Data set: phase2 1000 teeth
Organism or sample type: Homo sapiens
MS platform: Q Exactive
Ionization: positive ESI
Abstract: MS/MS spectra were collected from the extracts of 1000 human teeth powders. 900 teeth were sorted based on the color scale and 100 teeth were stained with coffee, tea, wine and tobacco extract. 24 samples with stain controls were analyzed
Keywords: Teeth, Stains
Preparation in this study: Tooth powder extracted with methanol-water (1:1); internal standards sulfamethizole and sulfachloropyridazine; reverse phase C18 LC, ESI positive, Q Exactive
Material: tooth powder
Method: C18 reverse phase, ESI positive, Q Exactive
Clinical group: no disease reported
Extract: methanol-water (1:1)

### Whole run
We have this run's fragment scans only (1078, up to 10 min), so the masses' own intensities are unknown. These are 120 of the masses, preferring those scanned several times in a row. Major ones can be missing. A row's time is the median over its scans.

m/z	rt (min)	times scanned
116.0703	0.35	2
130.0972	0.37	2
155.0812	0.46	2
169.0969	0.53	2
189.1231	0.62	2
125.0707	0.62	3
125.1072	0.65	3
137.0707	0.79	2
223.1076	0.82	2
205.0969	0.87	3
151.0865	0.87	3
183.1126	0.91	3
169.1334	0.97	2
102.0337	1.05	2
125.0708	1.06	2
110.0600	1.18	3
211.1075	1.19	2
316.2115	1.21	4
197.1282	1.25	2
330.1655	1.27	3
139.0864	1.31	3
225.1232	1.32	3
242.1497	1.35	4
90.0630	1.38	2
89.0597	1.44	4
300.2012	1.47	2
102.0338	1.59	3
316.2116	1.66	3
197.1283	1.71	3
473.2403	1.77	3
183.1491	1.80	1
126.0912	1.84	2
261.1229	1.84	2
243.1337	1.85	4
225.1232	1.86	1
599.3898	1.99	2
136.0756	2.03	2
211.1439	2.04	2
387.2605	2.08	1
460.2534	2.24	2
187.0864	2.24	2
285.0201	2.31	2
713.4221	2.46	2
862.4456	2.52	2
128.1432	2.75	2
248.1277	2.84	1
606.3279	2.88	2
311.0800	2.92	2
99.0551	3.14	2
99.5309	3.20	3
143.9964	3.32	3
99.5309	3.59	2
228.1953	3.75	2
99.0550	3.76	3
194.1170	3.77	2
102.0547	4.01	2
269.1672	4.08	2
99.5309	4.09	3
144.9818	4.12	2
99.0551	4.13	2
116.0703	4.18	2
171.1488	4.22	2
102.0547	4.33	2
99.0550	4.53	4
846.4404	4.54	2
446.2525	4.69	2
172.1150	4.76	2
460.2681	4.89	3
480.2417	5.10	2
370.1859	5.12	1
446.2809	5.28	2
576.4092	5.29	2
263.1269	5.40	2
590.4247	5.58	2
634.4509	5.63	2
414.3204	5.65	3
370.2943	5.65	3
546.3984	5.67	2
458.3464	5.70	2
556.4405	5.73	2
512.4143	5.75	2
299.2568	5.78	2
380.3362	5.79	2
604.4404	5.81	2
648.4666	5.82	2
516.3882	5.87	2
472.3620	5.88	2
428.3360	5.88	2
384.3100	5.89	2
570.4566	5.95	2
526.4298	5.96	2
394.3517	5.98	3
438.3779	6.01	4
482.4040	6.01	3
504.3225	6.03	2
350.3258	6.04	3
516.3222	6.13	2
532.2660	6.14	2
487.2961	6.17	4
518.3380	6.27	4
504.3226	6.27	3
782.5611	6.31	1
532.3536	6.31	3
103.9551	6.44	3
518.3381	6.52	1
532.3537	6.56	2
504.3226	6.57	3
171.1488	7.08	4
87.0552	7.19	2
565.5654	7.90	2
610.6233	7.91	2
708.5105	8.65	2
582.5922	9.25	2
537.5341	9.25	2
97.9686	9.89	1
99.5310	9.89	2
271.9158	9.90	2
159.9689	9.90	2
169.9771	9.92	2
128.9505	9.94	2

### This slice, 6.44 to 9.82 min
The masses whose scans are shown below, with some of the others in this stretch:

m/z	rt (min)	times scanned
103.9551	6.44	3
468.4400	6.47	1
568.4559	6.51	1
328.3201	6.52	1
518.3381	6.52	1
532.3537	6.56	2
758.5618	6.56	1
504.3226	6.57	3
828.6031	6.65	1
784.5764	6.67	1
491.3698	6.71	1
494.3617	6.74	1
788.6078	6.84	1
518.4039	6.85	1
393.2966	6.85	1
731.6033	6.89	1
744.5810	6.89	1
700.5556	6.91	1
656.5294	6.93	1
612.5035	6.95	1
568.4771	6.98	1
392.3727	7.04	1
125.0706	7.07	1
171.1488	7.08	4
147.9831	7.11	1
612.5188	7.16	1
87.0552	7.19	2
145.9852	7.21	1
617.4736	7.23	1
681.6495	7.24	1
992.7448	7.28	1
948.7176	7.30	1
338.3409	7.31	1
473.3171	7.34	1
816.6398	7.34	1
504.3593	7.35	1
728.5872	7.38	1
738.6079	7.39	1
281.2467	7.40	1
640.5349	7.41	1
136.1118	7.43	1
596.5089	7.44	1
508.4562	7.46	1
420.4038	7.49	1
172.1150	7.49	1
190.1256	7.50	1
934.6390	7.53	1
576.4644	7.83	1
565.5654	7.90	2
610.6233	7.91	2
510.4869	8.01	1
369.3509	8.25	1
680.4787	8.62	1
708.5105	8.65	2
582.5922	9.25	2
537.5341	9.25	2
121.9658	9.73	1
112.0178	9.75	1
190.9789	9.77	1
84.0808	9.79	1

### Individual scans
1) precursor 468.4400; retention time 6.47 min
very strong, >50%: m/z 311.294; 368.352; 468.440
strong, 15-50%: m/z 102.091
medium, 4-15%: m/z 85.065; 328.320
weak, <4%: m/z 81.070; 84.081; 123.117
[M+H]+ of C29H57NO3; probably CCCCCCCCCCCCCCCCCC(=O)OCCN1C(C)(C)CC(O)CC1(C)C or a near isomer. (p = 0.71). Class: Fatty Acyls.
Fragment ions:
84.081: C5H10N+
85.065: C5H9O+
102.091: C5H12NO+
123.117: C9H15+
311.294: C20H39O2+
328.320: C20H42NO2+
368.352: C23H46NO2+
468.440: precursor

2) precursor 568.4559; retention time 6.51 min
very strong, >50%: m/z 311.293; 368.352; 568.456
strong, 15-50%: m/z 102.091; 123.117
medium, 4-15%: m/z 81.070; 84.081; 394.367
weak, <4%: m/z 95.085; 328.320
Ion formula C33H62NO6+; adduct and structure open. (p = 0.99).
Fragment ions:
81.070: C6H9+
84.081: C5H10N+
102.091: C5H12NO+
123.117: C9H15+
311.293: C20H39O2+
368.352: C23H46NO2+
394.367: C25H48NO2+
568.456: precursor

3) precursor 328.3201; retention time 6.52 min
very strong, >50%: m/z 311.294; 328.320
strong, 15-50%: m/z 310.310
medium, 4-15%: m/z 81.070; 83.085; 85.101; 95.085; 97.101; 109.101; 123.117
[M+H]+ of C20H41NO2; probably NAE 18:0, CCCCCCCCCCCCCCCCCC(=O)NCCO or a near isomer. (p = 0.82). Class: Organonitrogen compounds.
Fragment ions:
81.070: C6H9+
83.085: C6H11+
85.101: C6H13+
95.085: C7H11+
97.101: C7H13+
109.101: C8H13+
123.117: C9H15+
310.310: C20H40NO+
311.294: C20H39O2+
328.320: precursor

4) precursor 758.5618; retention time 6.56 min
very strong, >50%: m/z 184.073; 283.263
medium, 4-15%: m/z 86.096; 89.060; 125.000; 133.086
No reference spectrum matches. Formula: undetermined. By mass alone: 133.086 C6H13O3+, 89.060 C4H9O2+, 86.096 C5H12N+.

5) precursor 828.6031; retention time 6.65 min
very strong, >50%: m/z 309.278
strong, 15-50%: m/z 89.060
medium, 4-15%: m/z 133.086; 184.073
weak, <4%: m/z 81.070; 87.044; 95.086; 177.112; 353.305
[M+NH4]+ of C42H82O14; a weak lead is CCCCCCCCC=CCCCCCCCC(=O)OCCOCCOCCOCCOCCOCCOCCOCCOCCOCCOCCOCCO or something close to it. (p = 0.68).
Fragment ions:
89.060: C4H9O2+
133.086: C6H13O3+
309.278: C20H37O2+

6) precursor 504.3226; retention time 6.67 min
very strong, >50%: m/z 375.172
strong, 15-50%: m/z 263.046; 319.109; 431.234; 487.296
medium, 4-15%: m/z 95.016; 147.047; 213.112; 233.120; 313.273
Tentatively CC(C)(C)c1cc2c(c(C(C)(C)C)c1)OP(=O)(O)Oc1c(cc(C(C)(C)C)cc1C(C)(C)C)C2 (C29H43O4P, [M+NH4]+). (p = 0.62).
Ranked candidates for C29H43O4P [M+NH4]+:
CC(C)(C)c1cc2c(c(C(C)(C)C)c1)OP(=O)(O)Oc1c(cc(C(C)(C)C)cc1C(C)(C)C)C2 0.62
not listed 0.38
Fragment ions:
233.120: C17H15N+•
263.046: C13H12O4P+
319.109: C17H20O4P+
375.172: C21H28O4P+
431.234: C25H36O4P+
487.296: C29H44O4P+

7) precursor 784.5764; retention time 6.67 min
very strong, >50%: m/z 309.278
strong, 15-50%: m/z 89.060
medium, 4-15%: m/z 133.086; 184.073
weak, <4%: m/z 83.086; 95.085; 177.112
Ion C40H82NO13+, likely [M+NH4]+ of C40H78O13; structure open. This scan alone may not settle the call. (p = 0.87).
Ranked candidates for C40H78O13 [M+NH4]+:
CCCCCCCCC=CCCCCCCCC(=O)OCCOCCOCCOCCOCCOCCOCCOCCOCCOCCOCCO (in silico) 0.16
not listed 0.84
Fragment ions:
89.060: C4H9O2+
133.086: C6H13O3+
309.278: C20H37O2+

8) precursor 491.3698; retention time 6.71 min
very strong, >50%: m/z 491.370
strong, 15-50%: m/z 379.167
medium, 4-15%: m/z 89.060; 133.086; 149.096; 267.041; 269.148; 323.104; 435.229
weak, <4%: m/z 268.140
Best ion formula, uncertain: C28H52NaO5+. This scan alone may not settle the call.

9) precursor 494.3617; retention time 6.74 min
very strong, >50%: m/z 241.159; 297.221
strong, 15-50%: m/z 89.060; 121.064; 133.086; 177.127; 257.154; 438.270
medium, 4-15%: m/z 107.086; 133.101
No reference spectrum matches. Formula: undetermined. By mass alone: 133.101 C10H13+, 133.086 C6H13O3+, 107.086 C8H11+, 89.060 C4H9O2+.

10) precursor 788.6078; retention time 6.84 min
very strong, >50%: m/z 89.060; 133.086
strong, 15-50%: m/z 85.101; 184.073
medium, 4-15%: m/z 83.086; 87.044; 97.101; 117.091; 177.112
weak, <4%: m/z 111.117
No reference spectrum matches. Formula: undetermined. By mass alone: 133.086 C6H13O3+, 117.091 C6H13O2+, 97.101 C7H13+, 89.060 C4H9O2+, 87.044 C4H7O2+, 85.101 C6H13+.

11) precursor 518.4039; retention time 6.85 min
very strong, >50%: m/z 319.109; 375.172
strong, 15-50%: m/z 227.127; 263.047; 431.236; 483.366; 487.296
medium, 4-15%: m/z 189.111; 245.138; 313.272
Ion formula C28H56NO7+; adduct and structure open. This scan alone may not settle the call. Some main peaks are unassigned, so the spectrum may be mixed.

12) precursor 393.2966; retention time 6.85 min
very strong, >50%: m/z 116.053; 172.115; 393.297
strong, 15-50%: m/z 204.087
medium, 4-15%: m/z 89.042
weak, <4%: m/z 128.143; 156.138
Best ion formula, uncertain: C22H42NaO4+. This scan alone may not settle the call. Some main peaks are unassigned, so the spectrum may be mixed.

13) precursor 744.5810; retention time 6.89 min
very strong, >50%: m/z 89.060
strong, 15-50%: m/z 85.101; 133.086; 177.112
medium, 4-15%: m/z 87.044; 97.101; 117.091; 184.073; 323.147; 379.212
[M+NH4]+ of C38H78O12; a weak lead is CCCCCCCCCCCCCCCCOCCOCCOCCOCCOCCOCCOCCOCCOCCOCCOCCO or something close to it. (p = 0.61).
Fragment ions:
85.101: C6H13+
87.044: C4H7O2+
89.060: C4H9O2+
97.101: C7H13+
117.091: C6H13O2+
133.086: C6H13O3+
177.112: C8H17O4+
323.147: C17H23O6+
379.212: C21H31O6+

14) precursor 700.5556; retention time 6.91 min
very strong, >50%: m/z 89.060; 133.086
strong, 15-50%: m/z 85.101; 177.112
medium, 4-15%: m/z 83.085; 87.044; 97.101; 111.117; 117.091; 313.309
[M+NH4]+ of C36H74O11; a weak lead is CCCCCCCCCCCCCCCCOCCOCCOCCOCCOCCOCCOCCOCCOCCOCCO or something close to it. (p = 0.51).
Fragment ions:
83.085: C6H11+
85.101: C6H13+
87.044: C4H7O2+
89.060: C4H9O2+
97.101: C7H13+
111.117: C8H15+
117.091: C6H13O2+
133.086: C6H13O3+
177.112: C8H17O4+
313.309: C20H41O2+

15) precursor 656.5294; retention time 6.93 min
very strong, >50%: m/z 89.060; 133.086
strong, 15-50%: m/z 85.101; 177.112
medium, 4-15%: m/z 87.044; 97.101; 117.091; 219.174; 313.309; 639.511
[M+NH4]+ of C34H70O10; a weak lead is CCCCCCCCCCCCCCCCOCCOCCOCCOCCOCCOCCOCCOCCOCCO or something close to it. (p = 0.67).
Fragment ions:
85.101: C6H13+
87.044: C4H7O2+
97.101: C7H13+
117.091: C6H13O2+
219.174: C15H23O+
313.309: C20H41O2+

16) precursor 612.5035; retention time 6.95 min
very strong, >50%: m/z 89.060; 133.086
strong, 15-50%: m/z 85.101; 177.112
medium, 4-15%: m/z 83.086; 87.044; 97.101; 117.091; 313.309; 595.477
[M+NH4]+ of C32H66O9; a weak lead is CCCCCCCCCCCCCCCCOCCOCCOCCOCCOCCOCCOCCOCCO or something close to it. (p = 0.54).
Fragment ions:
83.086: C6H11+
85.101: C6H13+
87.044: C4H7O2+
97.101: C7H13+
117.091: C6H13O2+
313.309: C20H41O2+
595.477: C32H67O9+

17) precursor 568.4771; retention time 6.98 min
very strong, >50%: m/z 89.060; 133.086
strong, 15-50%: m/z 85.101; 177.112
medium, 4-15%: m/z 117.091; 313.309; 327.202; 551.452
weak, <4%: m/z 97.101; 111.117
[M+NH4]+ of C30H62O8; a weak lead is CCCCCCCCCCCCCCCCOCCOCCOCCOCCOCCOCCOCCO or something close to it. (p = 0.70). Class: Organooxygen compounds.
Fragment ions:
85.101: C6H13+
117.091: C6H13O2+
327.202: C14H31O8+
551.452: C30H63O8+

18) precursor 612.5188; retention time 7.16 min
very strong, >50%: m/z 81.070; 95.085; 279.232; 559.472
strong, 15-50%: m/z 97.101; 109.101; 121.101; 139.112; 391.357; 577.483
Ion C36H70NO6+, likely [M+NH4]+ of C36H66O6; structure open. (p = 0.92).
Fragment ions:
81.070: C6H9+
95.085: C7H11+
97.101: C7H13+
109.101: C8H13+
121.101: C9H13+
139.112: C9H15O+
279.232: C18H31O2+
391.357: C26H47O2+
559.472: C36H63O4+
577.483: C36H65O5+

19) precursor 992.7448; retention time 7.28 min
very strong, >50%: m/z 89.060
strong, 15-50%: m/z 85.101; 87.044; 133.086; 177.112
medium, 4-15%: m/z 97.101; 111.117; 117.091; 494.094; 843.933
[M+NH4]+ of C50H102O17; a weak lead is CCCCCCCCCCCCCCCCCCOCCOCCOCCOCCOCCOCCOCCOCCOCCOCCOCCOCCOCCOCCOCCOCCO or something close to it. (p = 0.51).
Fragment ions:
85.101: C6H13+
87.044: C4H7O2+
89.060: C4H9O2+
97.101: C7H13+
111.117: C8H15+
117.091: C6H13O2+
133.086: C6H13O3+
177.112: C8H17O4+

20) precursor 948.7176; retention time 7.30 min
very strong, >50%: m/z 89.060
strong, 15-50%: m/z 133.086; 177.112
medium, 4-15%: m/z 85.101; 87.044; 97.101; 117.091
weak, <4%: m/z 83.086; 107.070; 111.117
Ion C48H102NO16+, likely [M+NH4]+ of C48H98O16; structure open. (p = 0.89).
Ranked candidates for C48H98O16 [M+NH4]+:
CCCCCCCCCCCCCCCCCCOCCOCCOCCOCCOCCOCCOCCOCCOCCOCCOCCOCCOCCOCCOCCO 0.48
not listed 0.52
Fragment ions:
85.101: C6H13+
87.044: C4H7O2+
89.060: C4H9O2+
97.101: C7H13+
117.091: C6H13O2+
133.086: C6H13O3+
177.112: C8H17O4+

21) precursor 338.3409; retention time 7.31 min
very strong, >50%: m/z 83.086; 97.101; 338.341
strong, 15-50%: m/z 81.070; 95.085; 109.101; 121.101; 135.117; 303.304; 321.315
Ion C22H44NO+, likely [M+H]+ of C22H43NO; structure open. (p = 0.97).
Fragment ions:
81.070: C6H9+
83.086: C6H11+
95.085: C7H11+
97.101: C7H13+
109.101: C8H13+
121.101: C9H13+
135.117: C10H15+
303.304: C22H39+
321.315: C22H41O+
338.341: precursor

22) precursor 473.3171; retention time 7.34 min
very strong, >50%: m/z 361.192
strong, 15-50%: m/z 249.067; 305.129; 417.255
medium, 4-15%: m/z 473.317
Ion C29H46O3P+, likely [M+H]+ of C29H45O3P; structure open. (p = 0.93).
Ranked candidates for C29H45O3P [M+H]+:
CC(C)(C)c1ccc(OP(C)(=O)Oc2ccc(C(C)(C)C)cc2C(C)(C)C)c(C(C)(C)C)c1 0.25
bis(2,4-ditert-butylphenyl) methyl phosphite, COP(Oc1ccc(C(C)(C)C)cc1C(C)(C)C)Oc1ccc(C(C)(C)C)cc1C(C)(C)C 0.14
Cc1cc(C(C)(C)C)c(OP(O)Oc2ccc(C(C)(C)C)cc2C(C)(C)C)c(C(C)(C)C)c1 0.11
not listed 0.50
Fragment ions:
249.067: C13H14O3P+
305.129: C17H22O3P+
361.192: C21H30O3P+
417.255: C25H38O3P+
473.317: precursor

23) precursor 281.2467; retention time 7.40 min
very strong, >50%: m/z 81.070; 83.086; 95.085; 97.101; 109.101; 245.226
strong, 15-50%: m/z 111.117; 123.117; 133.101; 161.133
Ion formula C18H33O2+; adduct and structure open. (p = 1.00). Class: Fatty Acyls.
Fragment ions:
81.070: C6H9+
83.086: C6H11+
95.085: C7H11+
97.101: C7H13+
109.101: C8H13+
111.117: C8H15+
123.117: C9H15+
133.101: C10H13+
245.226: C18H29+

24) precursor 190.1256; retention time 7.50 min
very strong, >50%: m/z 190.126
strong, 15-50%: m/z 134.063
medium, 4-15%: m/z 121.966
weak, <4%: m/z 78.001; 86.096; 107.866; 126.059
Ion C9H20NOS+, likely [M+H]+ of C9H19NOS; structure open. (p = 0.82).
Fragment ions:
78.001: CH4NOS+
86.096: C5H12N+
134.063: C5H12NOS+
190.126: precursor

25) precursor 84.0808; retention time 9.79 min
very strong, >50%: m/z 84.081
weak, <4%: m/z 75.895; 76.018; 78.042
Best ion formula, uncertain: C5H10N+.

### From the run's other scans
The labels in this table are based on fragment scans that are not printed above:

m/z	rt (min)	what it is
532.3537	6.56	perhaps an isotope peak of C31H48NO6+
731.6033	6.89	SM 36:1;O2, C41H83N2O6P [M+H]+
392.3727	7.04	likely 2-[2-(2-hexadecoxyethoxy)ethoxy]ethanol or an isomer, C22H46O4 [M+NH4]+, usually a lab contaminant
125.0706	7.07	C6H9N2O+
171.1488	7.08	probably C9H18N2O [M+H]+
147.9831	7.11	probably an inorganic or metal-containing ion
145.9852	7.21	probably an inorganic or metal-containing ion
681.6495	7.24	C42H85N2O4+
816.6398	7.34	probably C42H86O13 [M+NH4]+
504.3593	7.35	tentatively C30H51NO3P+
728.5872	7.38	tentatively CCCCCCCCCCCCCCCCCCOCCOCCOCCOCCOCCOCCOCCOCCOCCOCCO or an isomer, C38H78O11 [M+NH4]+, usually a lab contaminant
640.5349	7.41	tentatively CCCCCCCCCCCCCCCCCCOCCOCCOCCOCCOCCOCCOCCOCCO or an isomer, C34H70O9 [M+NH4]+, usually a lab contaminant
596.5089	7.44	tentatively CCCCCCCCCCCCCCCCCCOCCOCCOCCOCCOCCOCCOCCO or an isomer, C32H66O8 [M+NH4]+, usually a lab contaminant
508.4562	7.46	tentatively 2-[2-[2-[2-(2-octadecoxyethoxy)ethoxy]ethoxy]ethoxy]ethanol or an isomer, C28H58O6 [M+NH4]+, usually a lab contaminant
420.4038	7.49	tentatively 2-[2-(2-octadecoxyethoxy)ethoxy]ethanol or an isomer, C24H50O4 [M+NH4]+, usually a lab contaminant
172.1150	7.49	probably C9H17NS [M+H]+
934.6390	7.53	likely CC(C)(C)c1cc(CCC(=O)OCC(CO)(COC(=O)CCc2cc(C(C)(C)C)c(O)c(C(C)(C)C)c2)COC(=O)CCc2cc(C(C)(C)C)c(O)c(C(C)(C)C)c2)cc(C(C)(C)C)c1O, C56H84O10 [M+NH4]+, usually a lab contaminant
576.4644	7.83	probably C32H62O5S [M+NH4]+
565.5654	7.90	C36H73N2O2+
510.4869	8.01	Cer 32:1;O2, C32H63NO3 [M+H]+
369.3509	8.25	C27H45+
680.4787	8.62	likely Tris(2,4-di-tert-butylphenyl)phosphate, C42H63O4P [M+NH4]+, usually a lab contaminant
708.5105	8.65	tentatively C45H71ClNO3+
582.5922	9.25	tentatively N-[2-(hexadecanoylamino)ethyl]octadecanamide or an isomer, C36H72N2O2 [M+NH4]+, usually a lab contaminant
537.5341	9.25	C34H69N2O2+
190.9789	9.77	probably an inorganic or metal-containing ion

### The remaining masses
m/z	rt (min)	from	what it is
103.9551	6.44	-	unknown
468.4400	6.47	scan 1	likely CCCCCCCCCCCCCCCCCC(=O)OCCN1C(C)(C)CC(O)CC1(C)C or an isomer, C29H57NO3 [M+H]+, usually a lab contaminant
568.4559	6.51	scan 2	C33H62NO6+
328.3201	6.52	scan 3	likely NAE 18:0 or an isomer, C20H41NO2 [M+H]+
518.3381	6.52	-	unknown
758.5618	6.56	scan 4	unknown
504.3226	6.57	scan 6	tentatively CC(C)(C)c1cc2c(c(C(C)(C)C)c1)OP(=O)(O)Oc1c(cc(C(C)(C)C)cc1C(C)(C)C)C2, C29H43O4P [M+NH4]+, usually a lab contaminant
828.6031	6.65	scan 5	tentatively CCCCCCCCC=CCCCCCCCC(=O)OCCOCCOCCOCCOCCOCCOCCOCCOCCOCCOCCOCCO or an isomer, C42H82O14 [M+NH4]+, usually a lab contaminant
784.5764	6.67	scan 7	probably C40H78O13 [M+NH4]+
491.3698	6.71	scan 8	tentatively C28H52NaO5+
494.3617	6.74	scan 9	unknown
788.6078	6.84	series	likely an ethoxylated polymer, one of a series 44.026 Da apart in neutral mass
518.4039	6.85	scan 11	probably C28H56NO7+ (the spectrum may be mixed)
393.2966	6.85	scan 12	tentatively C22H42NaO4+ (the spectrum may be mixed)
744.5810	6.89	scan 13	tentatively CCCCCCCCCCCCCCCCOCCOCCOCCOCCOCCOCCOCCOCCOCCOCCOCCO or an isomer, C38H78O12 [M+NH4]+, usually a lab contaminant
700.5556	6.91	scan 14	tentatively CCCCCCCCCCCCCCCCOCCOCCOCCOCCOCCOCCOCCOCCOCCOCCO or an isomer, C36H74O11 [M+NH4]+, usually a lab contaminant
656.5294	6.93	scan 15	tentatively CCCCCCCCCCCCCCCCOCCOCCOCCOCCOCCOCCOCCOCCOCCO or an isomer, C34H70O10 [M+NH4]+, usually a lab contaminant
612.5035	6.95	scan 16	tentatively CCCCCCCCCCCCCCCCOCCOCCOCCOCCOCCOCCOCCOCCO or an isomer, C32H66O9 [M+NH4]+, usually a lab contaminant
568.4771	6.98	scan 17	tentatively CCCCCCCCCCCCCCCCOCCOCCOCCOCCOCCOCCOCCO or an isomer, C30H62O8 [M+NH4]+, usually a lab contaminant
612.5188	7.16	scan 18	probably C36H66O6 [M+NH4]+
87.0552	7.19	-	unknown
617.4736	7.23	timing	probably [M+Na]+ of the molecule that gives 612.5188 (C36H66O6)
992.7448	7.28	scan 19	tentatively CCCCCCCCCCCCCCCCCCOCCOCCOCCOCCOCCOCCOCCOCCOCCOCCOCCOCCOCCOCCOCCOCCO or an isomer, C50H102O17 [M+NH4]+, usually a lab contaminant
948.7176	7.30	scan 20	probably C48H98O16 [M+NH4]+
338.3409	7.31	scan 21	probably C22H43NO [M+H]+
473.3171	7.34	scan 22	probably C29H45O3P [M+H]+
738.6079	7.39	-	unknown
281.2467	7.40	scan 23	C18H33O2+
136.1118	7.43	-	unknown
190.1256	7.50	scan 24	probably C9H19NOS [M+H]+
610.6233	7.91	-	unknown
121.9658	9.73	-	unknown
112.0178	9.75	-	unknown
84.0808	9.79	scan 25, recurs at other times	tentatively C5H10N+ (perhaps background, or a peak's tail)

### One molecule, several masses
- At 7.16 min, 2 masses probably come from one molecule, C36H66O6: 612.5188 [M+NH4]+ and 617.4736 [M+Na]+.